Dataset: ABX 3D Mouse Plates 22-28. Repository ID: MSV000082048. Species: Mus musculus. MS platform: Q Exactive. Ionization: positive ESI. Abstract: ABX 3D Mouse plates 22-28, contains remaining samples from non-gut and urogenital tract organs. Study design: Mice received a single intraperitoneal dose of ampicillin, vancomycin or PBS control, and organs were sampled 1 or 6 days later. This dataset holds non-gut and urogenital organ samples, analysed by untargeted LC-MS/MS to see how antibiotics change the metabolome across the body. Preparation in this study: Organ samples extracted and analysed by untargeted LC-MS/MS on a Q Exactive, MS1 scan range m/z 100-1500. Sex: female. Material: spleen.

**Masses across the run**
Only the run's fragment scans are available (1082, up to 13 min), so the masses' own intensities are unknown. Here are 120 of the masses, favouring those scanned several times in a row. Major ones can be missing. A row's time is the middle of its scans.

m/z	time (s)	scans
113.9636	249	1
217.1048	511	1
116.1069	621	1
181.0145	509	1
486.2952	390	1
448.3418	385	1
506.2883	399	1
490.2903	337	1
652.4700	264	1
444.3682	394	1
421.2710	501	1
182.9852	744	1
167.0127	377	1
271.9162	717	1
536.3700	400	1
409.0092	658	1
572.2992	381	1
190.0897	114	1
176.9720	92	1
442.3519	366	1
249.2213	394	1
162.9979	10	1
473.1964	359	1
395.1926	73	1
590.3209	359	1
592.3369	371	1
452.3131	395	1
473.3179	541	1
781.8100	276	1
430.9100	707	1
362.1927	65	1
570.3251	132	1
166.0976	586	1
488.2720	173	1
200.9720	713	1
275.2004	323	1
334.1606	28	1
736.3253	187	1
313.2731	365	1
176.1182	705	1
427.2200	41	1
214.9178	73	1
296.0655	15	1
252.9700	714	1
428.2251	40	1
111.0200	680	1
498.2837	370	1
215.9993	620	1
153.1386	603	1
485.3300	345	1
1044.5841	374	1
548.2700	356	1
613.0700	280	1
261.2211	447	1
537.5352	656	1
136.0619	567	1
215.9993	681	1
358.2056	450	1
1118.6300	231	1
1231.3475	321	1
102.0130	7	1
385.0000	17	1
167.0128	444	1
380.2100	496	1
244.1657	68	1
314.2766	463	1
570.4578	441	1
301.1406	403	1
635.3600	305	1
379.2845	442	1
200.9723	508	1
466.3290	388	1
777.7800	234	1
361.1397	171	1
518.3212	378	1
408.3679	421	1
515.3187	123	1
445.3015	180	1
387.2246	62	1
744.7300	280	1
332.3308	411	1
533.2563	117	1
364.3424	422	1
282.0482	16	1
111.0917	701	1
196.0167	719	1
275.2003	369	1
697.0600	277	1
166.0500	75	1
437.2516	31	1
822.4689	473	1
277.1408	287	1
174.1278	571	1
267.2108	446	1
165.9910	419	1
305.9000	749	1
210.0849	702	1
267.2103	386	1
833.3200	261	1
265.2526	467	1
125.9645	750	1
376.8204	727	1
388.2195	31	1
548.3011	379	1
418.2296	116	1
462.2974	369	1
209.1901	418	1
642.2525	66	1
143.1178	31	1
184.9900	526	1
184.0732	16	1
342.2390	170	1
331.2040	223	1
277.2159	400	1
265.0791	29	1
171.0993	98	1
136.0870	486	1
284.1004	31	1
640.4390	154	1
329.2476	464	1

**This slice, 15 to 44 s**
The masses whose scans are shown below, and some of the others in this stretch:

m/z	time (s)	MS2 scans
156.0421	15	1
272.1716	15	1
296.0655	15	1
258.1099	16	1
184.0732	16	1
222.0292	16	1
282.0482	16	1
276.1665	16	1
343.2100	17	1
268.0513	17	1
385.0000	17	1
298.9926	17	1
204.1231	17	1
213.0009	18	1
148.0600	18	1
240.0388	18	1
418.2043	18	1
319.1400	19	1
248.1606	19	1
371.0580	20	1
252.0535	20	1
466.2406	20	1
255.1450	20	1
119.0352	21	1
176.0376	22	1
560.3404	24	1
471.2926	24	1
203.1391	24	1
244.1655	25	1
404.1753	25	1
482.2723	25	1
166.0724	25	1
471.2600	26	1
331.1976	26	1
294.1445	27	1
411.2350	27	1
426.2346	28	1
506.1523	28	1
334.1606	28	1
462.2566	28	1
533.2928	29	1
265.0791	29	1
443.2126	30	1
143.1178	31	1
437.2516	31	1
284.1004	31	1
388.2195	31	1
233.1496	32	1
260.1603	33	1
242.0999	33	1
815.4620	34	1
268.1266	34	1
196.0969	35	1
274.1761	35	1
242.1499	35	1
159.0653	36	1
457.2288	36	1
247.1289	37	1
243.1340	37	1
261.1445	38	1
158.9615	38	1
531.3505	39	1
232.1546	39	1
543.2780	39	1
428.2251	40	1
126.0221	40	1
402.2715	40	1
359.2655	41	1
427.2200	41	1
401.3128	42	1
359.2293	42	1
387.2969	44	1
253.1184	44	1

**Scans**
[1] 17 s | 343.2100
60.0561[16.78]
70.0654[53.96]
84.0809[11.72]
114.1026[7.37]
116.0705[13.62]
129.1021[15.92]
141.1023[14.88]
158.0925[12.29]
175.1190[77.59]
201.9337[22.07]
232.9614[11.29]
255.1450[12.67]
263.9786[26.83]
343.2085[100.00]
[M+H]+ of C14H26N6O4; a weak lead is alanylprolylarginine, CC(N)C(=O)N1CCCC1C(=O)NC(CCCN=C(N)N)C(=O)O or something close to it.
Peak assignments: m/z 70.0654 C4H8N+; m/z 84.0809 C5H10N+; m/z 114.1026 C5H12N3+; m/z 116.0705 C5H10NO2+; m/z 129.1021 C6H13N2O+; m/z 141.1023 C7H13N2O+; m/z 158.0925 C6H12N3O2+; m/z 175.1190 C6H15N4O2+; m/z 255.1450 C11H19N4O3+ (loss of C3H8N2O); m/z 343.2085 C14H27N6O4+ precursor

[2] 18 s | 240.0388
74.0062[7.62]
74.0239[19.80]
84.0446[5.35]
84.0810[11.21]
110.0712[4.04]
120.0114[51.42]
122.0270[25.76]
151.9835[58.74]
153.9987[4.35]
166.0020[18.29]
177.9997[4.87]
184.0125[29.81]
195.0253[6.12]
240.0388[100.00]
By mass alone: 84.0446 C4H6NO+, 74.0239 C2H4NO2+. Formula: undetermined. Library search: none.

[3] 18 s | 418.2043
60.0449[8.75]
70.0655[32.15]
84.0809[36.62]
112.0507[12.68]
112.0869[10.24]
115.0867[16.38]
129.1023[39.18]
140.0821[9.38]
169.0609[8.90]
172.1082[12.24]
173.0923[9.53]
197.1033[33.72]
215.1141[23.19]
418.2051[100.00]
By mass alone: 173.0923 C7H13N2O3+, 172.1082 C7H14N3O2+, 169.0609 C7H9N2O3+, 140.0821 C6H10N3O+, 129.1023 C6H13N2O+, 115.0867 C5H11N2O+, 112.0869 C5H10N3+, 112.0507 C4H6N3O+, 84.0809 C5H10N+, 70.0655 C4H8N+, 60.0449 C2H6NO+. Candidate ion formulas, none certain: C15H28N7O7+, score 0.27. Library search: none.

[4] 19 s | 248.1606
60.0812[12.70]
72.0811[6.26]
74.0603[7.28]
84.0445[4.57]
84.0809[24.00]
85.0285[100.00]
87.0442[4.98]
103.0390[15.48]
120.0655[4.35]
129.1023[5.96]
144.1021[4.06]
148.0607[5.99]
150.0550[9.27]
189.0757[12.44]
Ion formula probably C10H22N3O4+. This spectrum alone may not be enough to confirm it.
Candidates for C10H21N3O4 [M+H]+, with the chance of each: 0.51 Thr-Lys, CC(O)C(N)C(=O)NC(CCCCN)C(=O)O; 0.49 something else
Peak assignments: m/z 60.0812 C3H10N+; m/z 72.0811 C4H10N+; m/z 74.0603 C3H8NO+; m/z 84.0445 C4H6NO+; m/z 84.0809 C5H10N+; m/z 85.0285 C4H5O2+; m/z 87.0442 C4H7O2+; m/z 103.0390 C4H7O3+; m/z 120.0655 C4H10NO3+; m/z 129.1023 C6H13N2O+; m/z 144.1021 C7H14NO2+; m/z 148.0607 C5H10NO4+

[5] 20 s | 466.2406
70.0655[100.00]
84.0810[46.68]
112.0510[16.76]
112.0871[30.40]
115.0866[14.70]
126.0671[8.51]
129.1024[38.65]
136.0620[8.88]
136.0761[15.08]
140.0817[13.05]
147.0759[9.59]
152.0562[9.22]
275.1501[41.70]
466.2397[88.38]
By mass alone: 147.0759 C5H11N2O3+, 140.0817 C6H10N3O+, 136.0761 C8H10NO+, 136.0620 C5H6N5+, 129.1024 C6H13N2O+, 115.0866 C5H11N2O+, 112.0871 C5H10N3+, 112.0510 C4H6N3O+, 84.0810 C5H10N+, 70.0655 C4H8N+. Formula: undetermined. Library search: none.

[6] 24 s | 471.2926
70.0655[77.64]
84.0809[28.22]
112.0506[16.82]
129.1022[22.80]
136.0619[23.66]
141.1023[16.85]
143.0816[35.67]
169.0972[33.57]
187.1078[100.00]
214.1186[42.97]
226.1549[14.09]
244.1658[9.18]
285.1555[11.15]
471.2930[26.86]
Likely formula C21H38N6O6 ([M+H]+, ion C21H39N6O6+).
Peak assignments: m/z 70.0655 C4H8N+; m/z 84.0809 C5H10N+; m/z 112.0506 C4H6N3O+; m/z 129.1022 C6H13N2O+; m/z 136.0619 C5H6N5+; m/z 141.1023 C7H13N2O+; m/z 143.0816 C6H11N2O2+; m/z 169.0972 C8H13N2O2+; m/z 187.1078 C8H15N2O3+; m/z 214.1186 C9H16N3O3+; m/z 226.1549 C11H20N3O2+; m/z 244.1658 C11H22N3O3+; m/z 285.1555 C12H21N4O4+; m/z 471.2930 C21H39N6O6+ precursor

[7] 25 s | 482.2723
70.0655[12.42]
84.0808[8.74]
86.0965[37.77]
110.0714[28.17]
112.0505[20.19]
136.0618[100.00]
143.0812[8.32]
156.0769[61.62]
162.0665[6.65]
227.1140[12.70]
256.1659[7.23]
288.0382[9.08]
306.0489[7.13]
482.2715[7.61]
By mass alone: 156.0769 C6H10N3O2+, 143.0812 C6H11N2O2+, 136.0618 C5H6N5+, 112.0505 C4H6N3O+, 110.0714 C5H8N3+, 86.0965 C5H12N+, 84.0808 C5H10N+, 70.0655 C4H8N+. Formula: undetermined. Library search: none.

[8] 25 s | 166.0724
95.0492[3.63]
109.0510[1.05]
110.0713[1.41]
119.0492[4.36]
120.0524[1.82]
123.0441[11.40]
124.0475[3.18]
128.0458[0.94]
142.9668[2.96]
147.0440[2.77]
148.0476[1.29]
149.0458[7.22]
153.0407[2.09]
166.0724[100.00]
Ion formula probably C6H8N5O+.

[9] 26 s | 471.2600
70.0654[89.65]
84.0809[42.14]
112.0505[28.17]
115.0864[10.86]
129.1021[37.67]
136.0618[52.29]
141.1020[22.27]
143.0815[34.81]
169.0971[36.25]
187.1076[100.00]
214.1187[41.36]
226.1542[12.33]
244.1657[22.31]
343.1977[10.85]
By mass alone: 169.0971 C8H13N2O2+, 143.0815 C6H11N2O2+, 141.1020 C7H13N2O+, 136.0618 C5H6N5+, 129.1021 C6H13N2O+, 115.0864 C5H11N2O+, 112.0505 C4H6N3O+, 84.0809 C5H10N+, 70.0654 C4H8N+. Formula: undetermined. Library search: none.

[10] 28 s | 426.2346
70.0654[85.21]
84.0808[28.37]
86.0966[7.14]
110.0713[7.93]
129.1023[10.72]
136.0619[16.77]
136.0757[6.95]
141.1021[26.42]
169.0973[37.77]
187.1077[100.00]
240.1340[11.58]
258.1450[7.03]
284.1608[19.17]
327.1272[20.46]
Ion formula probably C19H32N5O6+.
Peak assignments: m/z 70.0654 C4H8N+; m/z 84.0808 C5H10N+; m/z 86.0966 C5H12N+; m/z 110.0713 C5H8N3+; m/z 129.1023 C6H13N2O+; m/z 136.0619 C5H6N5+; m/z 136.0757 C8H10NO+; m/z 141.1021 C7H13N2O+; m/z 169.0973 C8H13N2O2+; m/z 187.1077 C8H15N2O3+; m/z 240.1340 C11H18N3O3+; m/z 258.1450 C11H20N3O4+; m/z 284.1608 C13H22N3O4+

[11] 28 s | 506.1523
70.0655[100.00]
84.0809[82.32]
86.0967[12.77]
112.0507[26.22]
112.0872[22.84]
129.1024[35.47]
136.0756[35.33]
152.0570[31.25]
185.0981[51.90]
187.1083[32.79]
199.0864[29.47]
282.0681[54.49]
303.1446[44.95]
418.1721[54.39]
By mass alone: 136.0756 C8H10NO+, 129.1024 C6H13N2O+, 112.0872 C5H10N3+, 112.0507 C4H6N3O+, 86.0967 C5H12N+, 84.0809 C5H10N+, 70.0655 C4H8N+. Candidate ion formulas, none certain: C22H28N5O5S2+, score 0.09. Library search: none.

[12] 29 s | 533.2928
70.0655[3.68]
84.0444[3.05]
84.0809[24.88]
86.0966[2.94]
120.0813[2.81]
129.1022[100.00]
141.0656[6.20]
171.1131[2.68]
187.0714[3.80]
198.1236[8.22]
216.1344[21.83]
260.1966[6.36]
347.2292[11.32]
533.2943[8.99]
Likely formula C22H40N6O9 ([M+H]+, ion C22H41N6O9+). A better scan would help confirm this.
Candidates for C22H40N6O9 [M+H]+, with the chance of each: 0.12 CC(C)CC(NC(=O)C(CO)NC(=O)C(C)N)C(=O)NC(CC(=O)O)C(=O)NC(CCCCN)C(=O)O (in silico); 0.88 something else
Peak assignments: m/z 84.0809 C5H10N+; m/z 129.1022 C6H13N2O+; m/z 141.0656 C6H9N2O2+; m/z 198.1236 C9H16N3O2+; m/z 216.1344 C9H18N3O3+; m/z 260.1966 C12H26N3O3+; m/z 347.2292 C15H31N4O5+; m/z 533.2943 C22H41N6O9+ precursor

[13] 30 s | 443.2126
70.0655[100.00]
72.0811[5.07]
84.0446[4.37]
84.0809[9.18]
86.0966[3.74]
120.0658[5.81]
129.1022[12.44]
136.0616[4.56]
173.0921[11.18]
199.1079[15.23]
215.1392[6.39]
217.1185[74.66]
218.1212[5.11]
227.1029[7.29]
By mass alone: 173.0921 C7H13N2O3+, 129.1022 C6H13N2O+, 120.0658 C4H10NO3+, 84.0809 C5H10N+, 72.0811 C4H10N+, 70.0655 C4H8N+. Formula: undetermined. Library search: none.

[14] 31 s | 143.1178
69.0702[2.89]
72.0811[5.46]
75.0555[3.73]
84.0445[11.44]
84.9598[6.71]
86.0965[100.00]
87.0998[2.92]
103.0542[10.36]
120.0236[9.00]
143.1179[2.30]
Likely formula C7H14N2O ([M+H]+, ion C7H15N2O+). Likely class: Carboxylic acids and derivatives.
Peak assignments: m/z 72.0811 C4H10N+ (loss of C3H5NO); m/z 84.0445 C4H6NO+ (loss of C3H9N); m/z 86.0965 C5H12N+ (loss of C2H3NO); m/z 143.1179 C7H15N2O+ precursor

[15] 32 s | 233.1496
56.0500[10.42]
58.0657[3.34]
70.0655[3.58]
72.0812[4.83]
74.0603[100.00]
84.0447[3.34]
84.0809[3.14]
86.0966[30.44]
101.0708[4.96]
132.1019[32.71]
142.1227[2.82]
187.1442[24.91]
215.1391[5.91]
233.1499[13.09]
Likely formula C10H20N2O4 ([M+H]+, ion C10H21N2O4+). Likely class: Carboxylic acids and derivatives.
Peak assignments: m/z 56.0500 C3H6N+; m/z 72.0812 C4H10N+; m/z 74.0603 C3H8NO+; m/z 86.0966 C5H12N+; m/z 101.0708 C4H9N2O+; m/z 132.1019 C6H14NO2+; m/z 187.1442 C9H19N2O2+ (loss of CH2O2); m/z 215.1391 C10H19N2O3+ (loss of H2O); m/z 233.1499 C10H21N2O4+ precursor

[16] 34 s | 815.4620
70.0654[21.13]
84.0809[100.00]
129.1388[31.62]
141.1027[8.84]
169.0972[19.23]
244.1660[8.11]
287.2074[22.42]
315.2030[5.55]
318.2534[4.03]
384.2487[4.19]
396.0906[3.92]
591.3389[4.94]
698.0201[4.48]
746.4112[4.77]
By mass alone: 169.0972 C8H13N2O2+, 141.1027 C7H13N2O+, 129.1388 C7H17N2+, 84.0809 C5H10N+, 70.0654 C4H8N+. Formula: undetermined. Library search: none.

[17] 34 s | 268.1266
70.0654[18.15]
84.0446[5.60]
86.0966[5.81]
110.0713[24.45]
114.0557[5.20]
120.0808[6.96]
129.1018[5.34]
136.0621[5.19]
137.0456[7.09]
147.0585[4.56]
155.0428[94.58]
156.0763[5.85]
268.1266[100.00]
Likely formula C10H19N3O4 ([M+Na]+, ion C10H19N3NaO4+). Likely class: Carboxylic acids and derivatives.
Peak assignments: m/z 70.0654 C4H8N+; m/z 84.0446 C4H6NO+; m/z 86.0966 C5H12N+; m/z 110.0713 C5H8N3+; m/z 114.0557 C5H8NO2+; m/z 120.0808 C8H10N+; m/z 129.1018 C6H13N2O+; m/z 155.0428 C4H8N2NaO3+; m/z 156.0763 C6H10N3O2+; m/z 268.1266 C10H19N3NaO4+ precursor

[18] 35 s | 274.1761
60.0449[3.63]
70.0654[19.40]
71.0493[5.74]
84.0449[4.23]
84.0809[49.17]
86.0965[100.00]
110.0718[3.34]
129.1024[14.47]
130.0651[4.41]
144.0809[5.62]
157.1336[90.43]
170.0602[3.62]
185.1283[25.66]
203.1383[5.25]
Likely formula C12H23N3O4 ([M+H]+, ion C12H24N3O4+).
Candidates for C12H23N3O4 [M+H]+, with the chance of each: 0.15 Ile-Ala-Ala, CCC(C)C(N)C(=O)NC(C)C(=O)NC(C)C(=O)O; 0.11 Leu-Ala-Ala, CC(C)CC(N)C(=O)NC(C)C(=O)NC(C)C(=O)O; 0.74 something else
Peak assignments: m/z 70.0654 C4H8N+; m/z 71.0493 C4H7O+; m/z 84.0449 C4H6NO+; m/z 84.0809 C5H10N+; m/z 86.0965 C5H12N+; m/z 129.1024 C6H13N2O+; m/z 130.0651 C9H8N+; m/z 144.0809 C10H10N+; m/z 157.1336 C8H17N2O+; m/z 185.1283 C9H17N2O2+ (loss of C3H7NO2); m/z 203.1383 C9H19N2O3+ (loss of C3H5NO)

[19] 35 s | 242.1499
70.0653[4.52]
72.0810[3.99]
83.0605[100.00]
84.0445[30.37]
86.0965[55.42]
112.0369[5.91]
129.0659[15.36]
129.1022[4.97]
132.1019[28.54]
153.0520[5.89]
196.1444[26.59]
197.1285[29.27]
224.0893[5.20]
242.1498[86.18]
Ion formula C11H20N3O3+; adduct and structure open. Likely class: Carboxylic acids and derivatives.
Peak assignments: m/z 70.0653 C4H8N+; m/z 83.0605 C4H7N2+; m/z 84.0445 C4H6NO+; m/z 86.0965 C5H12N+; m/z 129.0659 C5H9N2O2+; m/z 129.1022 C6H13N2O+; m/z 132.1019 C6H14NO2+; m/z 196.1444 C10H18N3O+ (loss of CH2O2); m/z 197.1285 C10H17N2O2+ (loss of CH3NO); m/z 242.1498 C11H20N3O3+ precursor

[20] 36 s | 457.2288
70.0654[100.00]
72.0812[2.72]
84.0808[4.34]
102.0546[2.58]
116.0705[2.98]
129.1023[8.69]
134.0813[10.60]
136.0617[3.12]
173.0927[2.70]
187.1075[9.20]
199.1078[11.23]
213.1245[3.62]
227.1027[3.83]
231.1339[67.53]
Ion formula C20H33N4O8+; adduct and structure open.
Peak assignments: m/z 70.0654 C4H8N+; m/z 84.0808 C5H10N+; m/z 129.1023 C6H13N2O+; m/z 134.0813 C5H12NO3+; m/z 187.1075 C8H15N2O3+; m/z 199.1078 C9H15N2O3+; m/z 231.1339 C10H19N2O4+

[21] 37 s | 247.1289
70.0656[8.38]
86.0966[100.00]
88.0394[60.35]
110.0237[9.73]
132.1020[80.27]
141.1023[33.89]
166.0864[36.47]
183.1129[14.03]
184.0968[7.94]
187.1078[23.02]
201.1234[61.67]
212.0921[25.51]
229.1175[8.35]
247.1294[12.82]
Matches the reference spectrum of aspartylleucine. Formula C10H18N2O5, ion [M+H]+, structure CC(C)CC(NC(=O)C(N)CC(=O)O)C(=O)O. A positional isomer or stereoisomer could give the same spectrum. Compound class: Organic acids and derivatives / Carboxylic acids and derivatives.
Peak assignments: m/z 70.0656 C4H8N+; m/z 86.0966 C5H12N+; m/z 88.0394 C3H6NO2+; m/z 110.0237 C5H4NO2+; m/z 132.1020 C6H14NO2+; m/z 141.1023 C7H13N2O+; m/z 166.0864 C9H12NO2+; m/z 183.1129 C9H15N2O2+ (loss of CH2O2 + H2O); m/z 184.0968 C9H14NO3+ (loss of CH5NO2); m/z 187.1078 C8H15N2O3+ (loss of C2H4O2); m/z 201.1234 C9H17N2O3+ (loss of CH2O2); m/z 212.0921 C10H14NO4+ (loss of H2O + NH3); m/z 229.1175 C10H17N2O4+ (loss of H2O); m/z 247.1294 C10H19N2O5+ precursor

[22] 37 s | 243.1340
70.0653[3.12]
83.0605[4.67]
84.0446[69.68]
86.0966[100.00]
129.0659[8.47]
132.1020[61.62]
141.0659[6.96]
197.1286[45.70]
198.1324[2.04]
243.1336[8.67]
Level 3: related to the [M+H]+ ion of Pyroglutamylvaline, CC(C)C(NC(=O)C1CCC(=O)N1)C(=O)O, with +CH2 (+14.0157 Da). That gives C11H18N2O4 ([M+H]+). Most simply one more CH2 (methylated form or homolog), position undetermined. The formula is firmer than the structure.
Peak assignments: m/z 70.0653 C4H8N+; m/z 84.0446 C4H6NO+; m/z 86.0966 C5H12N+; m/z 129.0659 C5H9N2O2+; m/z 132.1020 C6H14NO2+; m/z 197.1286 C10H17N2O2+ (loss of CH2O2); m/z 243.1336 C11H19N2O4+ precursor

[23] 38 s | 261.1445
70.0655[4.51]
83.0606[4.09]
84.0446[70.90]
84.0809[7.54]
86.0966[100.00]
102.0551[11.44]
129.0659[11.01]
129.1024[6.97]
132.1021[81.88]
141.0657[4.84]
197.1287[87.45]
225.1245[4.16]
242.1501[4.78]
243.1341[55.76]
Likely formula C11H20N2O5 ([M+H]+, ion C11H21N2O5+).
Candidates for C11H20N2O5 [M+H]+, with the chance of each: 0.43 glutamylisoleucine, CCC(C)C(NC(=O)C(N)CCC(=O)O)C(=O)O; 0.03 Glu-Leu, CC(C)CC(NC(=O)C(N)CCC(=O)O)C(=O)O; 0.03 gamma-Glu-Ile, CCC(C)C(NC(=O)CCC(N)C(=O)O)C(=O)O; 0.51 something else
Peak assignments: m/z 70.0655 C4H8N+; m/z 83.0606 C4H7N2+; m/z 84.0446 C4H6NO+; m/z 84.0809 C5H10N+; m/z 86.0966 C5H12N+; m/z 102.0551 C4H8NO2+; m/z 129.0659 C5H9N2O2+; m/z 129.1024 C6H13N2O+; m/z 132.1021 C6H14NO2+; m/z 141.0657 C6H9N2O2+; m/z 197.1287 C10H17N2O2+ (loss of CH2O2 + H2O); m/z 243.1341 C11H19N2O4+ (loss of H2O)

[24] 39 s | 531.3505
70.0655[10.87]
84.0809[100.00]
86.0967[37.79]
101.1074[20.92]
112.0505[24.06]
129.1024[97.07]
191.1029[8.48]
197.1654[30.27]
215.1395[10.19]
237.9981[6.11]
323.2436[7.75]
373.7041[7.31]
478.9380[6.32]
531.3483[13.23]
Likely formula C24H46N6O7 ([M+H]+, ion C24H47N6O7+). Likely class: Carboxylic acids and derivatives.
Peak assignments: m/z 70.0655 C4H8N+; m/z 84.0809 C5H10N+; m/z 86.0967 C5H12N+; m/z 101.1074 C5H13N2+; m/z 112.0505 C4H6N3O+; m/z 129.1024 C6H13N2O+; m/z 191.1029 C7H15N2O4+; m/z 197.1654 C11H21N2O+; m/z 215.1395 C10H19N2O3+; m/z 531.3483 C24H47N6O7+ precursor

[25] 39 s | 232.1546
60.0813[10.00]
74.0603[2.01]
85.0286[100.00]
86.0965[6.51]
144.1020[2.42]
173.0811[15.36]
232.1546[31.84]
[M]+ of CAR 4:0, C11H22NO4; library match, given at the level the spectrum supports. Compound class: acylcarnitine.
Peak assignments: m/z 60.0813 C3H10N+; m/z 85.0286 C4H5O2+; m/z 144.1020 C7H14NO2+ (loss of C4H8O2); m/z 173.0811 C8H13O4+ (loss of C3H9N); m/z 232.1546 C11H22NO4+ precursor

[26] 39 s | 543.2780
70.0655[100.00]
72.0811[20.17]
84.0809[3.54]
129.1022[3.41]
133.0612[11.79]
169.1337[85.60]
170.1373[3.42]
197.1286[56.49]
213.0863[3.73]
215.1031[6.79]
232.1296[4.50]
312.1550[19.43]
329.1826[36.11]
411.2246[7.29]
Likely formula C23H38N6O9 ([M+H]+, ion C23H39N6O9+). Likely class: Polypeptides.
Candidates for C23H38N6O9 [M+H]+, with the chance of each: 0.20 CC(C)C(N)C(=O)NC(CC(=O)O)C(=O)N1CCCC1C(=O)NC(C(=O)NC(CC(N)=O)C(=O)O)C(C)C (in silico); 0.80 something else
Peak assignments: m/z 70.0655 C4H8N+; m/z 72.0811 C4H10N+; m/z 133.0612 C4H9N2O3+; m/z 169.1337 C9H17N2O+; m/z 197.1286 C10H17N2O2+; m/z 215.1031 C9H15N2O4+; m/z 232.1296 C9H18N3O4+; m/z 312.1550 C14H22N3O5+; m/z 329.1826 C14H25N4O5+; m/z 411.2246 C19H31N4O6+

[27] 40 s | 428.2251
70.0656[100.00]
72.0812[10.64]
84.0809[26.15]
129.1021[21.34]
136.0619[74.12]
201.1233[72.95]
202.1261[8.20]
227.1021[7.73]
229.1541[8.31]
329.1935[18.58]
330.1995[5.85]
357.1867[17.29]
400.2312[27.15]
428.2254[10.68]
Neutral losses: CO to 400.2312. By mass alone: 136.0619 C5H6N5+, 129.1021 C6H13N2O+, 84.0809 C5H10N+, 72.0812 C4H10N+, 70.0656 C4H8N+. Formula: undetermined. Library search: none.

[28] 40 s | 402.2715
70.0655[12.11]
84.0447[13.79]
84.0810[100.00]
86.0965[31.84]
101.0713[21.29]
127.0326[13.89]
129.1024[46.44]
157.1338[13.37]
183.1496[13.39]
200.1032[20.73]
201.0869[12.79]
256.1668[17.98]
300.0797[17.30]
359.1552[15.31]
Likely formula C18H35N5O5 ([M+H]+, ion C18H36N5O5+).
Peak assignments: m/z 70.0655 C4H8N+; m/z 84.0447 C4H6NO+; m/z 84.0810 C5H10N+; m/z 86.0965 C5H12N+; m/z 101.0713 C4H9N2O+; m/z 129.1024 C6H13N2O+; m/z 157.1338 C8H17N2O+; m/z 183.1496 C10H19N2O+; m/z 200.1032 C8H14N3O3+; m/z 201.0869 C8H13N2O4+

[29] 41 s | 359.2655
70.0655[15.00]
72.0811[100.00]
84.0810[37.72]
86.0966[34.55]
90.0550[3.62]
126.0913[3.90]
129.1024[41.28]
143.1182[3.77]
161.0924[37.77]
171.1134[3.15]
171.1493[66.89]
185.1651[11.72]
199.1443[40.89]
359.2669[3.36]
Candidate ion formulas, none certain: C17H35N4O4+, score 0.87. If right, neutral C17H34N4O4, [M+H]+. Under C17H35N4O4+: assigned product ions: 199.1443 C10H19N2O2+, 185.1651 C10H21N2O+, 171.1493 C9H19N2O+, 161.0924 C6H13N2O3+, 129.1024 C6H13N2O+, 86.0966 C5H12N+, 84.0810 C5H10N+, 72.0811 C4H10N+, 70.0655 C4H8N+. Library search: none.

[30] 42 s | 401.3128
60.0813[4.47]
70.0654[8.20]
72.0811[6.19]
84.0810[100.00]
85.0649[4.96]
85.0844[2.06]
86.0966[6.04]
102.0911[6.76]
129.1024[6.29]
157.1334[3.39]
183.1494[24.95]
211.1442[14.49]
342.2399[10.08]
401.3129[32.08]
Ion formula probably C20H41N4O4+.
Peak assignments: m/z 60.0813 C3H10N+; m/z 70.0654 C4H8N+; m/z 72.0811 C4H10N+; m/z 84.0810 C5H10N+; m/z 85.0649 C5H9O+; m/z 86.0966 C5H12N+; m/z 102.0911 C5H12NO+; m/z 129.1024 C6H13N2O+; m/z 183.1494 C10H19N2O+; m/z 211.1442 C11H19N2O2+; m/z 342.2399 C17H32N3O4+ (loss of C3H9N); m/z 401.3129 C20H41N4O4+ precursor

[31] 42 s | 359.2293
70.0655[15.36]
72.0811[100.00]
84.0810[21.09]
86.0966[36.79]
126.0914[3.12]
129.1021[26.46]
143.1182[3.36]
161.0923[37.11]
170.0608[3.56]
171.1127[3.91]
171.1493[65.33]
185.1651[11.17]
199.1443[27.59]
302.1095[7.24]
[M+H]+ of C16H30N4O5; a weak lead is CC(NC(=O)C(C)NC(=O)C(NC(=O)C(N)C(C)C)C(C)C)C(=O)O or something close to it. Likely class: Polypeptides.
Peak assignments: m/z 70.0655 C4H8N+; m/z 72.0811 C4H10N+; m/z 84.0810 C5H10N+; m/z 86.0966 C5H12N+; m/z 129.1021 C6H13N2O+; m/z 161.0923 C6H13N2O3+; m/z 171.1493 C9H19N2O+; m/z 185.1651 C10H21N2O+; m/z 199.1443 C10H19N2O2+

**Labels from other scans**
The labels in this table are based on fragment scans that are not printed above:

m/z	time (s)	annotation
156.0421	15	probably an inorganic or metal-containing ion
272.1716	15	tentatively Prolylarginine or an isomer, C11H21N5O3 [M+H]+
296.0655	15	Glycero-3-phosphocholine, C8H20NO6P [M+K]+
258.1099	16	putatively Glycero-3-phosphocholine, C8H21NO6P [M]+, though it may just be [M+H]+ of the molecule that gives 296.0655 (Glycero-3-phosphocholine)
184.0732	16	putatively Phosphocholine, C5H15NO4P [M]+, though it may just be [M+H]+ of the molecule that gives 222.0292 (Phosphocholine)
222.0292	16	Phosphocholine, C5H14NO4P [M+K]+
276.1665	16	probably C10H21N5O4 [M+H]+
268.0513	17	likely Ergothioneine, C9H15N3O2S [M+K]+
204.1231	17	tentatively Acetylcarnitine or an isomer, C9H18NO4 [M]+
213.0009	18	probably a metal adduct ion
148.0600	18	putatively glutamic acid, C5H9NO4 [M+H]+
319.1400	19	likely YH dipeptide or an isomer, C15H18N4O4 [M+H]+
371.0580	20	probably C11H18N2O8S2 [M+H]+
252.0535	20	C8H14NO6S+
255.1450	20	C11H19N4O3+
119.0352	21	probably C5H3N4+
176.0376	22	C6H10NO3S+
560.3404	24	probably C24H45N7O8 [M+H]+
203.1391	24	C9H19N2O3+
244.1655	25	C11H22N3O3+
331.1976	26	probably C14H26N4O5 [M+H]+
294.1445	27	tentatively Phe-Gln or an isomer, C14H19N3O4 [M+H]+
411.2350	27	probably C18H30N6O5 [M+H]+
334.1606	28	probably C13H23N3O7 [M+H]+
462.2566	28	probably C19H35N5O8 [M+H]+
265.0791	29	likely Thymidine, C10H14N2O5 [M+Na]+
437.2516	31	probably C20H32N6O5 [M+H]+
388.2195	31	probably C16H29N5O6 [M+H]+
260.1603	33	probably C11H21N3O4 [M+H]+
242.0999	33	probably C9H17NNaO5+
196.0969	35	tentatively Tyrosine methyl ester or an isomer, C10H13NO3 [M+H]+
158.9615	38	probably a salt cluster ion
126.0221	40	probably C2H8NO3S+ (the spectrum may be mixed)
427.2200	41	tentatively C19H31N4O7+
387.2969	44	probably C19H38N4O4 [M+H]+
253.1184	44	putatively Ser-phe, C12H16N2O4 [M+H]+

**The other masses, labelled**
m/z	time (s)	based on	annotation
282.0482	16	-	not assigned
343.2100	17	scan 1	tentatively alanylprolylarginine or an isomer, C14H26N6O4 [M+H]+
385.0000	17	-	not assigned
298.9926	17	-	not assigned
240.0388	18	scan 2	not assigned
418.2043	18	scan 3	not assigned
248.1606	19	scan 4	tentatively C10H22N3O4+
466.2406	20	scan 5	not assigned
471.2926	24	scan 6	probably C21H38N6O6 [M+H]+
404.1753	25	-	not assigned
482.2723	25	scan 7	not assigned
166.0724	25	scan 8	tentatively C6H8N5O+
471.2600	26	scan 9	not assigned
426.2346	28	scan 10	tentatively C19H32N5O6+
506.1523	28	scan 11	not assigned
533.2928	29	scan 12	probably C22H40N6O9 [M+H]+
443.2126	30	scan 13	not assigned
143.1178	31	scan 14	probably C7H14N2O [M+H]+
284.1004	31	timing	probably [M+K]+ of the molecule that gives 268.1266 (C10H19N3O4)
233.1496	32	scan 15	probably C10H20N2O4 [M+H]+
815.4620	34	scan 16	not assigned
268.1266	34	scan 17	probably C10H19N3O4 [M+Na]+
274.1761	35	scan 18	probably C12H23N3O4 [M+H]+
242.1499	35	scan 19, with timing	probably [M+H-H2O]+ of the molecule that gives 260.1603 (C11H21N3O4)
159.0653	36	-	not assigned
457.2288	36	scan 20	C20H33N4O8+
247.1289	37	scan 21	putatively aspartylleucine or an isomer, C10H18N2O5 [M+H]+
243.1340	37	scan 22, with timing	probably [M+H-H2O]+ of the molecule that gives 261.1445 (C11H20N2O5)
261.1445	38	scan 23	probably C11H20N2O5 [M+H]+
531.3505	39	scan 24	probably C24H46N6O7 [M+H]+
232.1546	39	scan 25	putatively CAR 4:0, C11H22NO4 [M]+
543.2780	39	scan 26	probably C23H38N6O9 [M+H]+
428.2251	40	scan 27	not assigned
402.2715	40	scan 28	probably C18H35N5O5 [M+H]+
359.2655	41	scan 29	not assigned
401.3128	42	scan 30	tentatively C20H41N4O4+
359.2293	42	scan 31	tentatively CC(NC(=O)C(C)NC(=O)C(NC(=O)C(N)C(C)C)C(C)C)C(=O)O or an isomer, C16H30N4O5 [M+H]+

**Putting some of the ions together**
- At 33 s, 2 masses probably come from one molecule, C11H21N3O4: 260.1603 [M+H]+ and 242.1499 [M+H-H2O]+.
- At 34 s, 2 masses probably come from one molecule, C10H19N3O4: 268.1266 [M+Na]+ and 284.1004 [M+K]+.
- At 38 s, 2 masses probably come from one molecule, C11H20N2O5: 261.1445 [M+H]+ and 243.1340 [M+H-H2O]+.